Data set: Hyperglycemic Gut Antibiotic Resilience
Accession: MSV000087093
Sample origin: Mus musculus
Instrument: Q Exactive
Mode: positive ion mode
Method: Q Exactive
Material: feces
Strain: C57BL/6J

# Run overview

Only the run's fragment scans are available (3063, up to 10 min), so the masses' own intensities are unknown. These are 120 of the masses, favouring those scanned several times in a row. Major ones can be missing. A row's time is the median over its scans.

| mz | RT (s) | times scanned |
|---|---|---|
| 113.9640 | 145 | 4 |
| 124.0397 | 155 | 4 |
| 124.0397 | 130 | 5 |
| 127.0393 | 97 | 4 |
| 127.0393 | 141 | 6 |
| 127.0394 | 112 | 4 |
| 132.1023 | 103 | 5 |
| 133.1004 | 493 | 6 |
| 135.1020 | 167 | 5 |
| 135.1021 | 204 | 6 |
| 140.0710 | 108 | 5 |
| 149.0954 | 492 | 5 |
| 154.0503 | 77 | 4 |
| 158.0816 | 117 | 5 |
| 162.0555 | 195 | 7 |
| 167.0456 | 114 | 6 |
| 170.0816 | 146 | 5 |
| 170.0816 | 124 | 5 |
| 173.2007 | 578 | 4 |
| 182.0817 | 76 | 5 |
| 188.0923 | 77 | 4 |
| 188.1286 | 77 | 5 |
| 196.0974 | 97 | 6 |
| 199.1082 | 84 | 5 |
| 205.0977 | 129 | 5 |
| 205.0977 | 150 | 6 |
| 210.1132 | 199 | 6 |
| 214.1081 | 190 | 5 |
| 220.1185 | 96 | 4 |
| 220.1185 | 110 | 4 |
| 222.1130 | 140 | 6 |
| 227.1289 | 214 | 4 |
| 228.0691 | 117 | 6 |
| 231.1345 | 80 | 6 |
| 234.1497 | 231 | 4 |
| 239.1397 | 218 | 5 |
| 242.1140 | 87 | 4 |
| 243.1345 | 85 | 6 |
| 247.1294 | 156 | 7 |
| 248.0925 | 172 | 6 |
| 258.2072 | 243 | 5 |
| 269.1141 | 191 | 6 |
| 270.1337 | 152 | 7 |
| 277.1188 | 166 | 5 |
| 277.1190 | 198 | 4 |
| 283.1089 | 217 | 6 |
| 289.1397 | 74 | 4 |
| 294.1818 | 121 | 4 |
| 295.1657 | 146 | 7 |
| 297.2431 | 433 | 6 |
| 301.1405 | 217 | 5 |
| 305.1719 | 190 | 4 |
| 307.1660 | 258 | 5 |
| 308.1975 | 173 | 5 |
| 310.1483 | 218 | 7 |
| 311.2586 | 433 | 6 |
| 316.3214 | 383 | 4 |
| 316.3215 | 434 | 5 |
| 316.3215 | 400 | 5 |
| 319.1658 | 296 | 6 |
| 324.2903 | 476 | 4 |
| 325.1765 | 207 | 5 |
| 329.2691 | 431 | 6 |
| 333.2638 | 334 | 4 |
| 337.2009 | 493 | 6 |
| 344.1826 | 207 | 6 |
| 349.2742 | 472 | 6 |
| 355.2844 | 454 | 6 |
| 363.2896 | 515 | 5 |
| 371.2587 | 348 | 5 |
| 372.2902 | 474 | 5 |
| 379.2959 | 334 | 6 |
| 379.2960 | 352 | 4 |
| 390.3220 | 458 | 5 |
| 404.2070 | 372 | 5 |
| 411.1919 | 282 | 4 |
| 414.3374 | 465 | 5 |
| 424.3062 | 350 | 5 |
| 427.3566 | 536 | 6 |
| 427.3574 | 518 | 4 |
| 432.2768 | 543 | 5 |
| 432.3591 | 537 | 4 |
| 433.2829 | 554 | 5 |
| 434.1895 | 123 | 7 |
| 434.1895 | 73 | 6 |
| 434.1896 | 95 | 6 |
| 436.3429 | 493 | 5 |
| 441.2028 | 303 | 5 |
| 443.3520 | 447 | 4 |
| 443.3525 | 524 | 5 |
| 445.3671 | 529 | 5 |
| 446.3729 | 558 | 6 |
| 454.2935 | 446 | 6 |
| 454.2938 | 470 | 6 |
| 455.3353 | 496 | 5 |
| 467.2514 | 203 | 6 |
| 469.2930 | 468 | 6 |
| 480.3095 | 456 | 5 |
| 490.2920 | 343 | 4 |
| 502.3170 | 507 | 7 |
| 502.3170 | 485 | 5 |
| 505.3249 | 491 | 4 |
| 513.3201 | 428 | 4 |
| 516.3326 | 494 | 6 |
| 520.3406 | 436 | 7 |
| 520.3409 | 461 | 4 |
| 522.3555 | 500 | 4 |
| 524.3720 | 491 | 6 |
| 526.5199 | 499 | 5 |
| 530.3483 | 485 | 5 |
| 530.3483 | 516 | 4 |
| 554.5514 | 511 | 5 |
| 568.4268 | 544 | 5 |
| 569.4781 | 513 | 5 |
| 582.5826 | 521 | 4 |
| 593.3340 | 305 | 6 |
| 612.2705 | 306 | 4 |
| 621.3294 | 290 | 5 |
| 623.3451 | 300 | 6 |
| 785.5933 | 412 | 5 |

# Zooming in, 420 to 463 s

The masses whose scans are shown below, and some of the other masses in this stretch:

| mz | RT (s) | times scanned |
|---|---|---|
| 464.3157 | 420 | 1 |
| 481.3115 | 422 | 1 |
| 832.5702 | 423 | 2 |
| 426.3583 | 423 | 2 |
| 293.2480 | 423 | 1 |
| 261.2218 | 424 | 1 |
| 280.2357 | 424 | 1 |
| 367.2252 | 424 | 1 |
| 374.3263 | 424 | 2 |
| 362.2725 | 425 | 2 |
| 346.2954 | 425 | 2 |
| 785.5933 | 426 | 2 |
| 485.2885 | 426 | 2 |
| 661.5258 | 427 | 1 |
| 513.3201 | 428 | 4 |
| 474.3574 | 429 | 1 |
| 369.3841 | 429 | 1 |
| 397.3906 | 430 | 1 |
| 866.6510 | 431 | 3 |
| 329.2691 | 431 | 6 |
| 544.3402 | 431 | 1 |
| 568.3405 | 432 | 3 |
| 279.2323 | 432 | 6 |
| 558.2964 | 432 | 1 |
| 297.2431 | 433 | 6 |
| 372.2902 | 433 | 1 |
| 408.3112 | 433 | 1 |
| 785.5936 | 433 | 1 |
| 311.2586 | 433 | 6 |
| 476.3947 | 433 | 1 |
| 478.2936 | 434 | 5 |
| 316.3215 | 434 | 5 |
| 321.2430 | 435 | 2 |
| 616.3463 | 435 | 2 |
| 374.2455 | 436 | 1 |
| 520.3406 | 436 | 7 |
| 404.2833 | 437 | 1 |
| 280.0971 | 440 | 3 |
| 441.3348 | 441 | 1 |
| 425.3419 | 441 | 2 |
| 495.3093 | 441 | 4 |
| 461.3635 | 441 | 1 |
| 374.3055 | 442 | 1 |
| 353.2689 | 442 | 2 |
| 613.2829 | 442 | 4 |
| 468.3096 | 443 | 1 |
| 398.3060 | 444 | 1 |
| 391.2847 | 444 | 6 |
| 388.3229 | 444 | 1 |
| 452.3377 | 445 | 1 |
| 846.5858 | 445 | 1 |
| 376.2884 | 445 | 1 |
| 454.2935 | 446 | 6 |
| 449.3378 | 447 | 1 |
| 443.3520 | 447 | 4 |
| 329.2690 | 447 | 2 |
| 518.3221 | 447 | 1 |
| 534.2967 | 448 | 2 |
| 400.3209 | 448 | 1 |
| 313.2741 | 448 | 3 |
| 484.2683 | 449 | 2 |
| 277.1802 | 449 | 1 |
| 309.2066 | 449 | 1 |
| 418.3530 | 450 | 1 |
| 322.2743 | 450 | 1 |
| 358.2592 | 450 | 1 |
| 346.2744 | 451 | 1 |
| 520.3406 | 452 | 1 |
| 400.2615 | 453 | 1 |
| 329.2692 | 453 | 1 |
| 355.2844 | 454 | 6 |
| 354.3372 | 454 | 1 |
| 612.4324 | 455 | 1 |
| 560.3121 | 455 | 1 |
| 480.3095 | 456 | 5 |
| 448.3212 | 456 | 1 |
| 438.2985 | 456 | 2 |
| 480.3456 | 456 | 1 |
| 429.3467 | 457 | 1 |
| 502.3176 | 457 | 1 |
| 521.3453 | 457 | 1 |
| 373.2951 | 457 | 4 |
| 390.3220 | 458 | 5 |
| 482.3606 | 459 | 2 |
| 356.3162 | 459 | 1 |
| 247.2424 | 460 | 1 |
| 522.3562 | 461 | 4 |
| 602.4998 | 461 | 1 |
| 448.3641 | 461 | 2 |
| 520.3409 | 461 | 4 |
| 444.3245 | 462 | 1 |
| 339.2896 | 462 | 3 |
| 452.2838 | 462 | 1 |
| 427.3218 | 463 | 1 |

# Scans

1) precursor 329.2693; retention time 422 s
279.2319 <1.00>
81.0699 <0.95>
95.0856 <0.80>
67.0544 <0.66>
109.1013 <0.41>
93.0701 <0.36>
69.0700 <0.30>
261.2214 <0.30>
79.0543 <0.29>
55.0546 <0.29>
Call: C19H37O4+; most likely C19H36O4 as [M+H]+. No structure assigned. (p = 0.87).
Assigned peaks: 55.0546 = C4H7+ | 67.0544 = C5H7+ | 69.0700 = C5H9+ | 79.0543 = C6H7+ | 81.0699 = C6H9+ | 93.0701 = C7H9+ | 95.0856 = C7H11+ | 109.1013 = C8H13+ | 261.2214 = C18H29O+ | 279.2319 = C18H31O2+

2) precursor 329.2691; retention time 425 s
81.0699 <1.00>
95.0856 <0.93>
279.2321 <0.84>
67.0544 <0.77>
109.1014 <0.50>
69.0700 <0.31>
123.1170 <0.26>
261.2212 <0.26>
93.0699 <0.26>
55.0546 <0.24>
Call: Ion formula C19H37O4+; adduct and structure open. (p = 1.00).
Assigned peaks: 55.0546 = C4H7+ | 67.0544 = C5H7+ | 69.0700 = C5H9+ | 81.0699 = C6H9+ | 93.0699 = C7H9+ | 95.0856 = C7H11+ | 109.1014 = C8H13+ | 123.1170 = C9H15+ | 261.2212 = C18H29O+ | 279.2321 = C18H31O2+

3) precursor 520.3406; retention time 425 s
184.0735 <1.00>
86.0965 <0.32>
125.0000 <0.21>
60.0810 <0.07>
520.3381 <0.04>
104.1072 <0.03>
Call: LPC 18:2, C26H50NO7P, [M+H]+; lysophosphatidylcholine by its class-specific fragments.
Assigned peaks: 60.0810 = C3H10N+ | 86.0965 = C5H12N+ | 125.0000 = C2H6O4P+ | 184.0735 = C5H15NO4P+ | 520.3381 = C26H51NO7P+ (precursor)

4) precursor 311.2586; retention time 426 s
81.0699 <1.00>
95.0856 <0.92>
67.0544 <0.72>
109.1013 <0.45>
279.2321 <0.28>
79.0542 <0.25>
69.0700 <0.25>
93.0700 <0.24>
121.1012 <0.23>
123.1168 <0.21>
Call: Elutes with scan 1, and the two masses fit one molecule, C19H36O4, as [M+H]+ there and [M+H-H2O]+ here. So this ion is probably C19H35O3+.
Assigned peaks: 67.0544 = C5H7+ | 69.0700 = C5H9+ | 79.0542 = C6H7+ | 81.0699 = C6H9+ | 93.0700 = C7H9+ | 95.0856 = C7H11+ | 109.1013 = C8H13+ | 121.1012 = C9H13+ | 123.1168 = C9H15+ | 279.2321 = C18H31O2+

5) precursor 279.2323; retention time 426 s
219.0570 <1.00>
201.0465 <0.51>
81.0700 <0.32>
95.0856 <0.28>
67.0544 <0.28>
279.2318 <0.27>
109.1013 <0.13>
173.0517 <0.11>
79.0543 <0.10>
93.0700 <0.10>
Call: Ion formula C18H31O2+; adduct and structure open.

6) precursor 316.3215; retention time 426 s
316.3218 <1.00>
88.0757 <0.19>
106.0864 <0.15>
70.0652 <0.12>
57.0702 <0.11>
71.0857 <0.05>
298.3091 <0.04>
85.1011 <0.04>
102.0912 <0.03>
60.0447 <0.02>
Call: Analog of Lauryldiethanolamine (CCCCCCCCCCCCN(CCO)CCO); mass difference +42.0470, +C3H6. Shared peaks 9, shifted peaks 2. So [M+H]+ of C19H41NO2. Suggests C3H6 more (longer chain).
Assigned peaks: 57.0702 = C4H9+ | 60.0447 = C2H6NO+ | 70.0652 = C4H8N+ | 71.0857 = C5H11+ | 85.1011 = C6H13+ | 88.0757 = C4H10NO+ | 102.0912 = C5H12NO+ | 106.0864 = C4H12NO2+ | 316.3218 = C19H42NO2+ (precursor)

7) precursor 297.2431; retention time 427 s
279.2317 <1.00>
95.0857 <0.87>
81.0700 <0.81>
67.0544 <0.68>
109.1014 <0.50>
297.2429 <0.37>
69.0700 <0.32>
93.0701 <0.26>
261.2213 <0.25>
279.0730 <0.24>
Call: Ion formula C18H33O3+; adduct and structure open. (p = 1.00).
Assigned peaks: 67.0544 = C5H7+ | 69.0700 = C5H9+ | 81.0700 = C6H9+ | 93.0701 = C7H9+ | 95.0857 = C7H11+ | 109.1014 = C8H13+ | 261.2213 = C18H29O+ | 279.2317 = C18H31O2+ | 297.2429 = C18H33O3+ (precursor)

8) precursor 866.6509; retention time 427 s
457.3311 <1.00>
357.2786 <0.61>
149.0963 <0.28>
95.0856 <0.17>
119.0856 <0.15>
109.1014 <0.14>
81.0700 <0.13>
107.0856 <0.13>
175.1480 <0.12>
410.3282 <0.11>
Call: Small ions: 149.0963 C10H13O+, 119.0856 C9H11+, 109.1014 C8H13+, 107.0856 C8H11+, 95.0856 C7H11+, 81.0700 C6H9+. No formula scored well. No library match.

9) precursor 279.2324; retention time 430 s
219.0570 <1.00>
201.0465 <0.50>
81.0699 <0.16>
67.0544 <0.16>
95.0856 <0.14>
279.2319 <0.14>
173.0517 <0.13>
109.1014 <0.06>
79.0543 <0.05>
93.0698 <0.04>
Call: Ion formula C18H31O2+; adduct and structure open. Possibly formed in the source.

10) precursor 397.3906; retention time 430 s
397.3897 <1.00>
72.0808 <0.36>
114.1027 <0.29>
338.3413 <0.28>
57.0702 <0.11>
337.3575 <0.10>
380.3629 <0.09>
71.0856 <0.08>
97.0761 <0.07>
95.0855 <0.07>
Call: Tentatively 5-(diaminomethylideneamino)-N-heptadecylpentanamide, CCCCCCCCCCCCCCCCCNC(=O)CCCCN=C(N)N or a related isomer (C23H48N4O, [M+H]+). (p = 0.52).
Assigned peaks: 57.0702 = C4H9+ | 71.0856 = C5H11+ | 72.0808 = C4H10N+ | 95.0855 = C7H11+ | 97.0761 = C5H9N2+ | 114.1027 = C5H12N3+ | 337.3575 = C22H45N2+ | 338.3413 = C22H44NO+ | 380.3629 = C23H46N3O+ | 397.3897 = C23H49N4O+ (precursor)

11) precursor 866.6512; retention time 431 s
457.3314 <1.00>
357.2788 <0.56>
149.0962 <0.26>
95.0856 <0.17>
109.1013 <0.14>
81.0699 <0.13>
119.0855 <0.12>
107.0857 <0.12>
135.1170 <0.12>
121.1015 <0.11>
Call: Small ions: 149.0962 C10H13O+, 135.1170 C10H15+, 121.1015 C9H13+, 119.0855 C9H11+, 109.1013 C8H13+, 107.0857 C8H11+, 95.0856 C7H11+, 81.0699 C6H9+. No formula scored well. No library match.

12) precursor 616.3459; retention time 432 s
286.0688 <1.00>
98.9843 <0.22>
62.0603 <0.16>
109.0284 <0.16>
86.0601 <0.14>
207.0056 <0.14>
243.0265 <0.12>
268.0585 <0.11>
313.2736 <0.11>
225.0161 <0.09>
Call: Ion formula probably C27H55NO12P+. (p = 0.86).
Assigned peaks: 62.0603 = C2H8NO+ | 86.0601 = C4H8NO+ | 98.9843 = H4O4P+ | 109.0284 = C6H5O2+ | 207.0056 = C6H8O6P+ | 225.0161 = C6H10O7P+ | 243.0265 = C6H12O8P+ | 268.0585 = C8H15NO7P+ | 286.0688 = C8H17NO8P+ | 313.2736 = C19H37O3+

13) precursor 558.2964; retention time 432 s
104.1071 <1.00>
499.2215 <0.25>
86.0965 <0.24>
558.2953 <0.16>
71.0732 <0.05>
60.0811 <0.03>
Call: Comes out with scan 3, and the two masses fit one molecule, C26H50NO7P, as [M+H]+ there and [M+K]+ here. A weak lead: LPC 18:2, C26H50NO7P, [M+K]+. (p = 0.58).
Assigned peaks: 86.0965 = C5H12N+ | 104.1071 = C5H14NO+ | 499.2215 = C23H41KO7P+ | 558.2953 = C26H50KNO7P+ (precursor)

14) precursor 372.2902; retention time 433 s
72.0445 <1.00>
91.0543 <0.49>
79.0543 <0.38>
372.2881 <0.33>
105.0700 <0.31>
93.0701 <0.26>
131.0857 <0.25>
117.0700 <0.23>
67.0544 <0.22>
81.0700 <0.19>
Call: C24H38NO2+; most likely C24H37NO2 as [M+H]+. No structure assigned. (p = 0.80).
Assigned peaks: 67.0544 = C5H7+ | 72.0445 = C3H6NO+ | 79.0543 = C6H7+ | 81.0700 = C6H9+ | 91.0543 = C7H7+ | 93.0701 = C7H9+ | 105.0700 = C8H9+ | 117.0700 = C9H9+ | 131.0857 = C10H11+ | 372.2881 = C24H38NO2+ (precursor)

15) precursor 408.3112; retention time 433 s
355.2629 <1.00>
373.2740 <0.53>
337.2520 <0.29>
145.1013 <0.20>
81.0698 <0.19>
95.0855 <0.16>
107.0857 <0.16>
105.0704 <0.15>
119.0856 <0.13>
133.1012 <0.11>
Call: Tentatively 7alpha-hydroxy-3-oxo-5beta-cholan-24-oate, CC(CCC(=O)O)C1CCC2C3C(O)CC4CC(=O)CCC4(C)C3CCC12C or a related isomer (C24H38O4, [M+NH4]+). (p = 0.66). Likely class: Steroids and steroid derivatives.
Assigned peaks: 81.0698 = C6H9+ | 95.0855 = C7H11+ | 105.0704 = C8H9+ | 107.0857 = C8H11+ | 119.0856 = C9H11+ | 133.1012 = C10H13+ | 145.1013 = C11H13+ | 337.2520 = C24H33O+ | 355.2629 = C24H35O2+ | 373.2740 = C24H37O3+

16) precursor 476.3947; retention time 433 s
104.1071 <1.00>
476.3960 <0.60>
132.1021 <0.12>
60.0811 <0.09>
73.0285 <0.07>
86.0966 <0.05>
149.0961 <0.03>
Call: Formula only (level 4): ion C26H54NO6+; adduct uncertain.
Assigned peaks: 73.0285 = C3H5O2+ | 476.3960 = C26H54NO6+ (precursor)

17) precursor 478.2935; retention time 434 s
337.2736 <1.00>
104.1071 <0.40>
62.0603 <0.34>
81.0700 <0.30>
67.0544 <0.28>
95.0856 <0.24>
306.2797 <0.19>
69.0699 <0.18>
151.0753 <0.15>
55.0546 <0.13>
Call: LPE 18:2, C23H44NO7P, [M+H]+; lysophosphatidylethanolamine by its class-specific fragments.
Assigned peaks: 55.0546 = C4H7+ | 62.0603 = C2H8NO+ | 67.0544 = C5H7+ | 69.0699 = C5H9+ | 81.0700 = C6H9+ | 95.0856 = C7H11+ | 151.0753 = C9H11O2+ | 306.2797 = C20H36NO+ | 337.2736 = C21H37O3+

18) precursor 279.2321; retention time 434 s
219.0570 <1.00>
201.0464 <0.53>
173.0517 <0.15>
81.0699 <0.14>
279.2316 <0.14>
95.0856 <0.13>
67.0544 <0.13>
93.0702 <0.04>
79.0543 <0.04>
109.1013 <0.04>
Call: Ion formula C18H31O2+; adduct and structure open. Possibly formed in the source.

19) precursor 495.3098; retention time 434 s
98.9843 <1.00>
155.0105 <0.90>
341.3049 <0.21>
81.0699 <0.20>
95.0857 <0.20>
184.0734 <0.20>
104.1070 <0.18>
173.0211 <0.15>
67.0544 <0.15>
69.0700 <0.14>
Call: Small ions: 104.1070 C5H14NO+, 95.0857 C7H11+, 81.0699 C6H9+, 69.0700 C5H9+, 67.0544 C5H7+. No formula scored well. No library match.

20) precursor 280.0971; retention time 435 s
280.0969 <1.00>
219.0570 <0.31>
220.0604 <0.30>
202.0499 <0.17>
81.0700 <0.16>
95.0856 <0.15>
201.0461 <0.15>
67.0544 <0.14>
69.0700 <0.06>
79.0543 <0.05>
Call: Precursor loses C6H6 to 202.0499. Small ions: 95.0856 C7H11+, 81.0700 C6H9+, 79.0543 C6H7+, 69.0700 C5H9+, 67.0544 C5H7+. No formula scored well. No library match.

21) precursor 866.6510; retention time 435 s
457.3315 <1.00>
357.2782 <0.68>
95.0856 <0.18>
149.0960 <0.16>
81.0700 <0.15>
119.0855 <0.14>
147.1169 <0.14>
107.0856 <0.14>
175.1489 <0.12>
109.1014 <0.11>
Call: Small ions: 147.1169 C11H15+, 119.0855 C9H11+, 109.1014 C8H13+, 107.0856 C8H11+, 95.0856 C7H11+, 81.0700 C6H9+. No formula scored well. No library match.

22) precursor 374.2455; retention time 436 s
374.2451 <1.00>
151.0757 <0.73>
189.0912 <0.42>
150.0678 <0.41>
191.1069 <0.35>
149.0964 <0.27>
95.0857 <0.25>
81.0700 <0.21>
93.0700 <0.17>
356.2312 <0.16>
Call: Ranked ion formulas (unconfirmed): C21H32N3O3+, score 0.58. If right, neutral C21H31N3O3, [M+H]+. Under C21H32N3O3+: fragments: 191.1069 C12H15O2+, 189.0912 C12H13O2+, 151.0757 C9H11O2+, 149.0964 C10H13O+, 95.0857 C7H11+, 93.0700 C7H9+, 81.0700 C6H9+. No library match.

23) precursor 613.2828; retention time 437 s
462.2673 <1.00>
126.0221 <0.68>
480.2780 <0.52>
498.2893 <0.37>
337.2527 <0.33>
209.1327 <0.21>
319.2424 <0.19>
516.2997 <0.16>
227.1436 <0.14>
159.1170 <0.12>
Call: Tentatively 3-Sulfocholyltaurine, CC(CCC(=O)NCCS(=O)(=O)O)C1CCC2C3C(O)CC4CC(OS(=O)(=O)O)CCC4(C)C3CC(O)C12C or a related isomer (C26H45NO10S2, [M+NH4]+). (p = 0.52).
Structure candidates for C26H45NO10S2 [M+NH4]+, most likely first: 3-Sulfocholyltaurine, CC(CCC(=O)NCCS(=O)(=O)O)C1CCC2C3C(O)CC4CC(OS(=O)(=O)O)CCC4(C)C3CC(O)C12C 0.26 | CC(CCC(=O)NCCS(=O)(=O)O)C1CCC2C3C(OS(=O)(=O)O)CC4CC(O)CCC4(C)C3CC(O)C12C 0.16 | not listed 0.58
Assigned peaks: 126.0221 = C2H8NO3S+ | 159.1170 = C12H15+ | 227.1436 = C16H19O+ | 516.2997 = C26H46NO7S+

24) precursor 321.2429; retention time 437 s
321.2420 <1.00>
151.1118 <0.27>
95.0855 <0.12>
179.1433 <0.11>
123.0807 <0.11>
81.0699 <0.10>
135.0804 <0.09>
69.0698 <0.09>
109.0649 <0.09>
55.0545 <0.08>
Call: Ion formula C20H33O3+; adduct and structure open. (p = 1.00).
Assigned peaks: 55.0545 = C4H7+ | 69.0698 = C5H9+ | 81.0699 = C6H9+ | 95.0855 = C7H11+ | 109.0649 = C7H9O+ | 123.0807 = C8H11O+ | 135.0804 = C9H11O+ | 151.1118 = C10H15O+ | 179.1433 = C12H19O+ | 321.2420 = C20H33O3+ (precursor)

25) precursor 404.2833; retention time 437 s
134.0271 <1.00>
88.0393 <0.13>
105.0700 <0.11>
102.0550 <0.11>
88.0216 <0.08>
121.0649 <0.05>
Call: Formula only (level 4): C21H41NO4S, [M+H]+.
Assigned peaks: 88.0216 = C3H6NS+ | 88.0393 = C3H6NO2+ | 102.0550 = C4H8NO2+ | 105.0700 = C8H9+ | 121.0649 = C8H9O+ | 134.0271 = C4H8NO2S+

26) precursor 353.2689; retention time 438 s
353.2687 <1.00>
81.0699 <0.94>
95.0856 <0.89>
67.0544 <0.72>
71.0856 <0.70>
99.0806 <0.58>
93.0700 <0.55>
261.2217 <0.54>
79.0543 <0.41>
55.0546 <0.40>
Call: Ion formula C21H37O4+; adduct and structure open. (p = 1.00).
Assigned peaks: 55.0546 = C4H7+ | 67.0544 = C5H7+ | 71.0856 = C5H11+ | 79.0543 = C6H7+ | 81.0699 = C6H9+ | 93.0700 = C7H9+ | 95.0856 = C7H11+ | 99.0806 = C6H11O+ | 261.2217 = C18H29O+ | 353.2687 = C21H37O4+ (precursor)

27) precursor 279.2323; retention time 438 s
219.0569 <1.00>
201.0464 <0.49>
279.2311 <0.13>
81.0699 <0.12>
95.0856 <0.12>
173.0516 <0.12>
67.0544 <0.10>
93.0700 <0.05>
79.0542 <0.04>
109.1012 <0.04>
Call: Ion formula C18H31O2+; adduct and structure open. Possibly formed in the source.

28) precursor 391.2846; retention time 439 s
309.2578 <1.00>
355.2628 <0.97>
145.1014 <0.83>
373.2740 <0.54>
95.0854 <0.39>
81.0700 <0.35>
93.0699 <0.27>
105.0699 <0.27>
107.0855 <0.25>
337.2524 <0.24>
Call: C24H39O4+; most likely C24H38O4 as [M+H]+. No structure assigned. (p = 0.93). Likely class: Steroids and steroid derivatives.
Assigned peaks: 81.0700 = C6H9+ | 93.0699 = C7H9+ | 95.0854 = C7H11+ | 105.0699 = C8H9+ | 107.0855 = C8H11+ | 145.1014 = C11H13+ | 309.2578 = C23H33+ | 337.2524 = C24H33O+ | 355.2628 = C24H35O2+ | 373.2740 = C24H37O3+

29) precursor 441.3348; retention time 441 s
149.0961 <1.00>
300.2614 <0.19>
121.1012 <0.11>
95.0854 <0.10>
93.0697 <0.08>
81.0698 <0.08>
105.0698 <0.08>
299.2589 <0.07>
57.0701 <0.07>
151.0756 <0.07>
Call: Ion formula C29H45O3+; adduct and structure open. (p = 1.00).
Structure candidates, most likely first: 13'-hydroxy-alpha-tocotrienol, CC(=CCCC(C)=CCCC(C)=CCCC1(C)CCc2c(C)c(O)c(C)c(C)c2O1)CO as [M+H]+ 0.10 | CC(C)C1=C2C3CCC4C(C)(CCC5C(C)(C)C(O)CCC54C)C3CCC2(C=O)CC1=O as [M+H]+ 0.06 | CC(=CCCC(C)=CCCC(C)=CCCC(C)(O)CCc1c(C)c(O)c(C)c(C)c1O)CO as [M+H-H2O]+ 0.04 | CC1C(=O)CCC2C3(C)CCC4CC5CC(C)(C)CCC5(C)CC4(C)C3C(=O)CC12C=O as [M+H]+ 0.03 | not listed 0.77
Assigned peaks: 57.0701 = C4H9+ | 81.0698 = C6H9+ | 93.0697 = C7H9+ | 95.0854 = C7H11+ | 105.0698 = C8H9+ | 121.1012 = C9H13+ | 149.0961 = C10H13O+ | 151.0756 = C9H11O2+ | 299.2589 = C18H35O3+

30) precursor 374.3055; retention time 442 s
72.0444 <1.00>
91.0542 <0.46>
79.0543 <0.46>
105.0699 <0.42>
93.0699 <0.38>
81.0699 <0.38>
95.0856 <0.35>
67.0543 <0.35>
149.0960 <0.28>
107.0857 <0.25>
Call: Ion formula probably C24H40NO2+. (p = 0.74).
Assigned peaks: 67.0543 = C5H7+ | 72.0444 = C3H6NO+ | 79.0543 = C6H7+ | 81.0699 = C6H9+ | 91.0542 = C7H7+ | 93.0699 = C7H9+ | 95.0856 = C7H11+ | 105.0699 = C8H9+ | 107.0857 = C8H11+ | 149.0960 = C10H13O+

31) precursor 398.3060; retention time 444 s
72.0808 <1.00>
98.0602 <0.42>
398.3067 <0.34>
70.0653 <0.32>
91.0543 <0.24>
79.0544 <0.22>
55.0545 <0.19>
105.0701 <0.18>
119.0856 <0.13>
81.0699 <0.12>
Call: Level 4: C26H40NO2+.
Assigned peaks: 55.0545 = C4H7+ | 70.0653 = C4H8N+ | 72.0808 = C4H10N+ | 79.0544 = C6H7+ | 81.0699 = C6H9+ | 91.0543 = C7H7+ | 98.0602 = C5H8NO+ | 105.0701 = C8H9+ | 119.0856 = C9H11+ | 398.3067 = C26H40NO2+ (precursor)

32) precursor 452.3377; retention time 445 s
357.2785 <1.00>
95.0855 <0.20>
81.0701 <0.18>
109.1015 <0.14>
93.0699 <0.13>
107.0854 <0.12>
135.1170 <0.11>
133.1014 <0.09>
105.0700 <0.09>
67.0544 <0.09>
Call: Ion formula C26H46NO5+; adduct and structure open. (p = 0.97). Likely class: Steroids and steroid derivatives.
Assigned peaks: 67.0544 = C5H7+ | 81.0701 = C6H9+ | 93.0699 = C7H9+ | 95.0855 = C7H11+ | 105.0700 = C8H9+ | 107.0854 = C8H11+ | 109.1015 = C8H13+ | 133.1014 = C10H13+ | 135.1170 = C10H15+ | 357.2785 = C24H37O2+

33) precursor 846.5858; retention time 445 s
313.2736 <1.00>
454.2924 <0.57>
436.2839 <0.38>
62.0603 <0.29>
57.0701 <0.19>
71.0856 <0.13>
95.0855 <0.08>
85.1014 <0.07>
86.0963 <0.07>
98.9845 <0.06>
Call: Small ions: 95.0855 C7H11+, 86.0963 C5H12N+, 85.1014 C6H13+, 71.0856 C5H11+, 62.0603 C2H8NO+, 57.0701 C4H9+. No formula scored well. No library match.

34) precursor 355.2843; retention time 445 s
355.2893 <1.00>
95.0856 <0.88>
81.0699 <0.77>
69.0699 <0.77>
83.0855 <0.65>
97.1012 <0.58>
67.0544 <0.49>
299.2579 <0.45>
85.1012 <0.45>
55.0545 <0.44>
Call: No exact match. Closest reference: MG 18:1 ([M+H-H2O]+ 339.2894), shifted by +15.9949 (+O). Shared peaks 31, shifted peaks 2. That gives C21H39O4+. Likely change: an extra oxygen (hydroxylated or oxidized form). The scaffold is a hypothesis.
Assigned peaks: 55.0545 = C4H7+ | 67.0544 = C5H7+ | 69.0699 = C5H9+ | 81.0699 = C6H9+ | 83.0855 = C6H11+ | 85.1012 = C6H13+ | 95.0856 = C7H11+ | 97.1012 = C7H13+

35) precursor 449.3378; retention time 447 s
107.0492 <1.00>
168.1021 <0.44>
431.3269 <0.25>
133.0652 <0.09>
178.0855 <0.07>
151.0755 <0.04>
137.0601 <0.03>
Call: C26H45N2O4+; most likely C26H44N2O4 as [M+H]+. No structure assigned. (p = 0.92).
Structure candidates for C26H44N2O4 [M+H]+, most likely first: CCCCCCCCCCCCCC(=O)NC(C)C(=O)NC(CO)Cc1ccc(O)cc1 (in silico) 0.20 | not listed 0.80
Assigned peaks: 107.0492 = C7H7O+ | 133.0652 = C9H9O+ | 168.1021 = C9H14NO2+ | 178.0855 = C10H12NO2+ | 431.3269 = C26H43N2O3+

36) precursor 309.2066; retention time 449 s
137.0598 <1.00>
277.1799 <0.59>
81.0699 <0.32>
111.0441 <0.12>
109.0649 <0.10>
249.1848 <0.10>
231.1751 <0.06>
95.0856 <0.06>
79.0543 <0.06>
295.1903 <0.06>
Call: Ion formula C18H29O4+; adduct and structure open. (p = 0.98).
Assigned peaks: 79.0543 = C6H7+ | 81.0699 = C6H9+ | 95.0856 = C7H11+ | 109.0649 = C7H9O+ | 111.0441 = C6H7O2+ | 137.0598 = C8H9O2+ | 231.1751 = C16H23O+ | 249.1848 = C16H25O2+ | 277.1799 = C17H25O3+ | 295.1903 = C17H27O4+

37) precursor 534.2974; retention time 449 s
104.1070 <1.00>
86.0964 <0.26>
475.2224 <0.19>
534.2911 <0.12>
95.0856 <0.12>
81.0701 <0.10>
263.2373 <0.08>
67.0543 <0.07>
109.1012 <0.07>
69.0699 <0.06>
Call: Likely the lipid LPC 16:0 (C24H50NO7P, [M+K]+). Another ion of the same compound would help confirm this. (p = 0.76).
Assigned peaks: 67.0543 = C5H7+ | 69.0699 = C5H9+ | 81.0701 = C6H9+ | 86.0964 = C5H12N+ | 95.0856 = C7H11+ | 104.1070 = C5H14NO+ | 109.1012 = C8H13+ | 263.2373 = C18H31O+ | 475.2224 = C21H41KO7P+ | 534.2911 = C24H50KNO7P+ (precursor)

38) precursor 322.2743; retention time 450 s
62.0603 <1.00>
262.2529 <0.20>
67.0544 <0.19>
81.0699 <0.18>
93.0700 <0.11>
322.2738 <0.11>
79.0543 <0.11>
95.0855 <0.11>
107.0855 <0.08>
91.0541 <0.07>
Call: A weak lead: NAE 18:3, C20H35NO2, [M+H]+. (p = 0.95).
Assigned peaks: 62.0603 = C2H8NO+ | 67.0544 = C5H7+ | 79.0543 = C6H7+ | 81.0699 = C6H9+ | 91.0541 = C7H7+ | 93.0700 = C7H9+ | 95.0855 = C7H11+ | 107.0855 = C8H11+ | 262.2529 = C18H32N+ | 322.2738 = C20H36NO2+ (precursor)

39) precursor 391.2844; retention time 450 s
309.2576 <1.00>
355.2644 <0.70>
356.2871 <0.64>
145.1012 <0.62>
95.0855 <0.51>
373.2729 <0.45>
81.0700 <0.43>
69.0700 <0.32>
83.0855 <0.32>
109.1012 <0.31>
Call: C24H39O4+; most likely C24H38O4 as [M+H]+. No structure assigned. (p = 0.89). Likely class: Steroids and steroid derivatives.
Assigned peaks: 69.0700 = C5H9+ | 81.0700 = C6H9+ | 83.0855 = C6H11+ | 95.0855 = C7H11+ | 109.1012 = C8H13+ | 145.1012 = C11H13+ | 309.2576 = C23H33+ | 355.2644 = C24H35O2+ | 373.2729 = C24H37O3+

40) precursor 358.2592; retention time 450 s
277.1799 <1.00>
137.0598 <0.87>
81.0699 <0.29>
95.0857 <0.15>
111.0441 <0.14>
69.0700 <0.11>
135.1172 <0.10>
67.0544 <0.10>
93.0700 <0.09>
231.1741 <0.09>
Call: C19H36NO5+; most likely C19H32O5 as [M+NH4]+. No structure assigned. (p = 0.95).
Structure candidates for C19H32O5 [M+NH4]+, most likely first: COC(=O)CCCCCCCCCCC1(OC)OC(=O)C(C)=C1C 0.38 | not listed 0.62
Assigned peaks: 67.0544 = C5H7+ | 69.0700 = C5H9+ | 81.0699 = C6H9+ | 93.0700 = C7H9+ | 95.0857 = C7H11+ | 111.0441 = C6H7O2+ | 135.1172 = C10H15+ | 137.0598 = C8H9O2+ | 231.1741 = C16H23O+ | 277.1799 = C17H25O3+

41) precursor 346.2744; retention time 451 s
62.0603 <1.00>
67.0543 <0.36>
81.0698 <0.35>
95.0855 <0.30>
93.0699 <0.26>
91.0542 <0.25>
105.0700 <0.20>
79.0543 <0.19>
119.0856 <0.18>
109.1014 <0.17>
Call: Lipid: NAE 20:5 (C22H35NO2, [M+H]+).
Assigned peaks: 62.0603 = C2H8NO+ | 67.0543 = C5H7+ | 79.0543 = C6H7+ | 81.0698 = C6H9+ | 91.0542 = C7H7+ | 93.0699 = C7H9+ | 95.0855 = C7H11+ | 105.0700 = C8H9+ | 109.1014 = C8H13+ | 119.0856 = C9H11+

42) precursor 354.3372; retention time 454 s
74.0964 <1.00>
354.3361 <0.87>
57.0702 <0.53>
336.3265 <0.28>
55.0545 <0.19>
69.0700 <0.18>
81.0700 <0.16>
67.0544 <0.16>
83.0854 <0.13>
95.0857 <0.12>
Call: C22H44NO2+; most likely C22H43NO2 as [M+H]+. No structure assigned. (p = 0.77).
Assigned peaks: 55.0545 = C4H7+ | 57.0702 = C4H9+ | 67.0544 = C5H7+ | 69.0700 = C5H9+ | 74.0964 = C4H12N+ | 81.0700 = C6H9+ | 83.0854 = C6H11+ | 95.0857 = C7H11+ | 336.3265 = C22H42NO+ | 354.3361 = C22H44NO2+ (precursor)

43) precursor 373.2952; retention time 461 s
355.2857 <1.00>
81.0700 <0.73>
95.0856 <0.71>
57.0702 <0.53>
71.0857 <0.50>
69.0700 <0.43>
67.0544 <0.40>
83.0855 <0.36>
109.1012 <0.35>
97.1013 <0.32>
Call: Likely the lipid MG 18:1;O (C21H40O5, [M+H]+). (p = 0.90).
Assigned peaks: 57.0702 = C4H9+ | 67.0544 = C5H7+ | 69.0700 = C5H9+ | 71.0857 = C5H11+ | 81.0700 = C6H9+ | 83.0855 = C6H11+ | 95.0856 = C7H11+ | 97.1013 = C7H13+ | 109.1012 = C8H13+ | 355.2857 = C21H39O4+

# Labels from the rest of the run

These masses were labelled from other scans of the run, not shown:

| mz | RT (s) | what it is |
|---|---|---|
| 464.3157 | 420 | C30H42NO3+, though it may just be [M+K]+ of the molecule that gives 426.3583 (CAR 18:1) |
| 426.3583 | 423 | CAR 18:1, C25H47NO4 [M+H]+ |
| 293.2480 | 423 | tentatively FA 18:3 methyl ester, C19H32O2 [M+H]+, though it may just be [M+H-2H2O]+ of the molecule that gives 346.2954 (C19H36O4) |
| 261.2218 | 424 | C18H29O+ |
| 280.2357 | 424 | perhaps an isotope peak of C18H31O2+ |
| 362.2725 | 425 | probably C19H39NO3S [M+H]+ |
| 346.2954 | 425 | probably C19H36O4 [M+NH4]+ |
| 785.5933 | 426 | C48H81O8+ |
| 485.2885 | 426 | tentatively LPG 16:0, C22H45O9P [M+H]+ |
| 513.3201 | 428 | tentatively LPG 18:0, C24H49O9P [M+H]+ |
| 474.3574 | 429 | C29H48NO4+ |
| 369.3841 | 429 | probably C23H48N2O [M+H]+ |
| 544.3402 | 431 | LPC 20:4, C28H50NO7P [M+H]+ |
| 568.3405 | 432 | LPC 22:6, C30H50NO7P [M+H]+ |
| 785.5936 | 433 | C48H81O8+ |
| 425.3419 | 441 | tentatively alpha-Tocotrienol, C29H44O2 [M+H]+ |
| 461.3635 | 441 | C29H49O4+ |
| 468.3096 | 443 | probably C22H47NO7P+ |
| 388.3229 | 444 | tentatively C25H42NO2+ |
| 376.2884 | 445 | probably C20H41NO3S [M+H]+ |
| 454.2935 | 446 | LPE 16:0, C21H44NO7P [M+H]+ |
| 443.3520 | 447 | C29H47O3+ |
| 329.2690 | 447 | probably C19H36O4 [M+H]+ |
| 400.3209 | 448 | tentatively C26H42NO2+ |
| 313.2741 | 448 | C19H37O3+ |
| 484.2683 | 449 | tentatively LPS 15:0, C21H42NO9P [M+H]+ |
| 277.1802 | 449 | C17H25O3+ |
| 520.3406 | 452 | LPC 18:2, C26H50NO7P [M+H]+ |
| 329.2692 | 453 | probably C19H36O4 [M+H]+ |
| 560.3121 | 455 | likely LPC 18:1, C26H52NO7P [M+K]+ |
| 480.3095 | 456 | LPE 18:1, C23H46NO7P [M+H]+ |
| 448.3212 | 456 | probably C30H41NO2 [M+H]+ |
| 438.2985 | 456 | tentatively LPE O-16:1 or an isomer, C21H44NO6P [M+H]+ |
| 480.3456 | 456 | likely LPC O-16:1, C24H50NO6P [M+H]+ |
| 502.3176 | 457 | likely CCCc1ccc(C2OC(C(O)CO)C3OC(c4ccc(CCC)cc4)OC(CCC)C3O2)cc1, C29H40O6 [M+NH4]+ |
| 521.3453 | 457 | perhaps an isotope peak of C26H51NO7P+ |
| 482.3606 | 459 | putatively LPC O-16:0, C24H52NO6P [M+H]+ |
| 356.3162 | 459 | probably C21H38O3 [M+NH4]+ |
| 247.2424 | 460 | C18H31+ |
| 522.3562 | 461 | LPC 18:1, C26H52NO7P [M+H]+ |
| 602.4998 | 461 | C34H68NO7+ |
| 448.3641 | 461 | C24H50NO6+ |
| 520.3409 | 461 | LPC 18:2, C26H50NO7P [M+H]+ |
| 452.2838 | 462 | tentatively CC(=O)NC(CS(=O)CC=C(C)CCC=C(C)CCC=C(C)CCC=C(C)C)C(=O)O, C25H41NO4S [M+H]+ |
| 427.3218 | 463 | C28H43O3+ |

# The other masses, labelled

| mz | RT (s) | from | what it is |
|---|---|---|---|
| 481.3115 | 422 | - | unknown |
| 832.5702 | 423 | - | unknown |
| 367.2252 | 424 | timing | probably [M+K]+ of the molecule that gives 346.2954 (C19H36O4) |
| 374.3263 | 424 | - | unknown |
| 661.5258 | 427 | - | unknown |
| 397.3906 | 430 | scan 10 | tentatively 5-(diaminomethylideneamino)-N-heptadecylpentanamide or an isomer, C23H48N4O [M+H]+ |
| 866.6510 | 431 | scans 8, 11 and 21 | unknown |
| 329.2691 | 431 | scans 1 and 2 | probably C19H36O4 [M+H]+ |
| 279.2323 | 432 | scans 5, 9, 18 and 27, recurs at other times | probably C18H31O2+ (perhaps background, or a peak's tail) |
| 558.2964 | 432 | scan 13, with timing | probably [M+K]+ of the molecule that gives 520.3406 (LPC 18:2) |
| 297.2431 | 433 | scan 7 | C18H33O3+ |
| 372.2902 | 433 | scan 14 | probably C24H37NO2 [M+H]+ |
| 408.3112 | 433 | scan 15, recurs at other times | tentatively 7alpha-hydroxy-3-oxo-5beta-cholan-24-oate or an isomer, C24H38O4 [M+NH4]+ (perhaps background, or a peak's tail) |
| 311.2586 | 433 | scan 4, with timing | probably [M+H-H2O]+ of the molecule that gives 329.2691 (C19H36O4) |
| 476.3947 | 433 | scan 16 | C26H54NO6+ |
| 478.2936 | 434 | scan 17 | LPE 18:2, C23H44NO7P [M+H]+ |
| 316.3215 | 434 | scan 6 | probably C19H41NO2 [M+H]+ |
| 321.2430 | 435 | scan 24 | C20H33O3+ |
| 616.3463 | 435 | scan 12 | tentatively C27H55NO12P+ |
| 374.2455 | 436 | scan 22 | unknown |
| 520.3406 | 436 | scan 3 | LPC 18:2, C26H50NO7P [M+H]+ |
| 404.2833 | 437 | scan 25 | probably C21H41NO4S [M+H]+ |
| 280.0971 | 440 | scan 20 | unknown |
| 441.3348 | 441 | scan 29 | C29H45O3+ |
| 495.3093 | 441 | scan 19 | unknown |
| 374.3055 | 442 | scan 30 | tentatively C24H40NO2+ |
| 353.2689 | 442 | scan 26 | C21H37O4+ |
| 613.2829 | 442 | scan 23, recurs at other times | tentatively 3-Sulfocholyltaurine or an isomer, C26H45NO10S2 [M+NH4]+ (perhaps background, or a peak's tail) |
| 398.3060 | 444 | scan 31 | C26H40NO2+ |
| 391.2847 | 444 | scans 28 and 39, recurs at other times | probably C24H38O4 [M+H]+ (perhaps background, or a peak's tail) |
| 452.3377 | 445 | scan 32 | C26H46NO5+ |
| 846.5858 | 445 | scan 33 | unknown |
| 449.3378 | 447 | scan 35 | probably C26H44N2O4 [M+H]+ |
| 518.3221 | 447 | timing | probably [M+Na]+ of the molecule that gives 534.2967 (likely LPC 16:0) |
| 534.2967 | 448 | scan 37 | likely LPC 16:0, C24H50NO7P [M+K]+ |
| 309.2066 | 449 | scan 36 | C18H29O4+ |
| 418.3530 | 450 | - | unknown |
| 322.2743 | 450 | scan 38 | tentatively NAE 18:3, C20H35NO2 [M+H]+ |
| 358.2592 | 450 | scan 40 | probably C19H32O5 [M+NH4]+ |
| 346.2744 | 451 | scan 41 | NAE 20:5, C22H35NO2 [M+H]+ |
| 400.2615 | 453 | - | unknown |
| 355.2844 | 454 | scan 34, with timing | probably [M+H-H2O]+ of the molecule that gives 373.2951 (likely MG 18:1;O) |
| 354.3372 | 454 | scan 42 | probably C22H43NO2 [M+H]+ |
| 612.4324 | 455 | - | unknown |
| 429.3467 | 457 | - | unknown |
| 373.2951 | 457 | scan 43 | likely MG 18:1;O, C21H40O5 [M+H]+ |
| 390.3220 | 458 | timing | probably [M+NH4]+ of the molecule that gives 373.2951 (likely MG 18:1;O) |
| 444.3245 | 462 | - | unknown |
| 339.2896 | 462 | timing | probably [M+H]+ of the molecule that gives 356.3162 (C21H38O3) |

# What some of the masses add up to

- At 425 s, 2 masses probably come from one molecule, C19H36O4: 346.2954 [M+NH4]+ and 367.2252 [M+K]+.
- At 431 s, 2 masses probably come from one molecule, C19H36O4: 329.2691 [M+H]+ and 311.2586 [M+H-H2O]+.
- At 436 s, 2 masses probably come from one molecule, LPC 18:2 (C26H50NO7P): 520.3406 [M+H]+ and 558.2964 [M+K]+.
- At 448 s, 2 masses probably come from one molecule, likely LPC 16:0 (C24H50NO7P): 534.2967 [M+K]+ and 518.3221 [M+Na]+.
- At 457 s, 3 masses probably come from one molecule, likely MG 18:1;O (C21H40O5): 373.2951 [M+H]+, 390.3220 [M+NH4]+ and 355.2844 [M+H-H2O]+.
- At 459 s, 2 masses probably come from one molecule, C21H38O3: 356.3162 [M+NH4]+ and 339.2896 [M+H]+.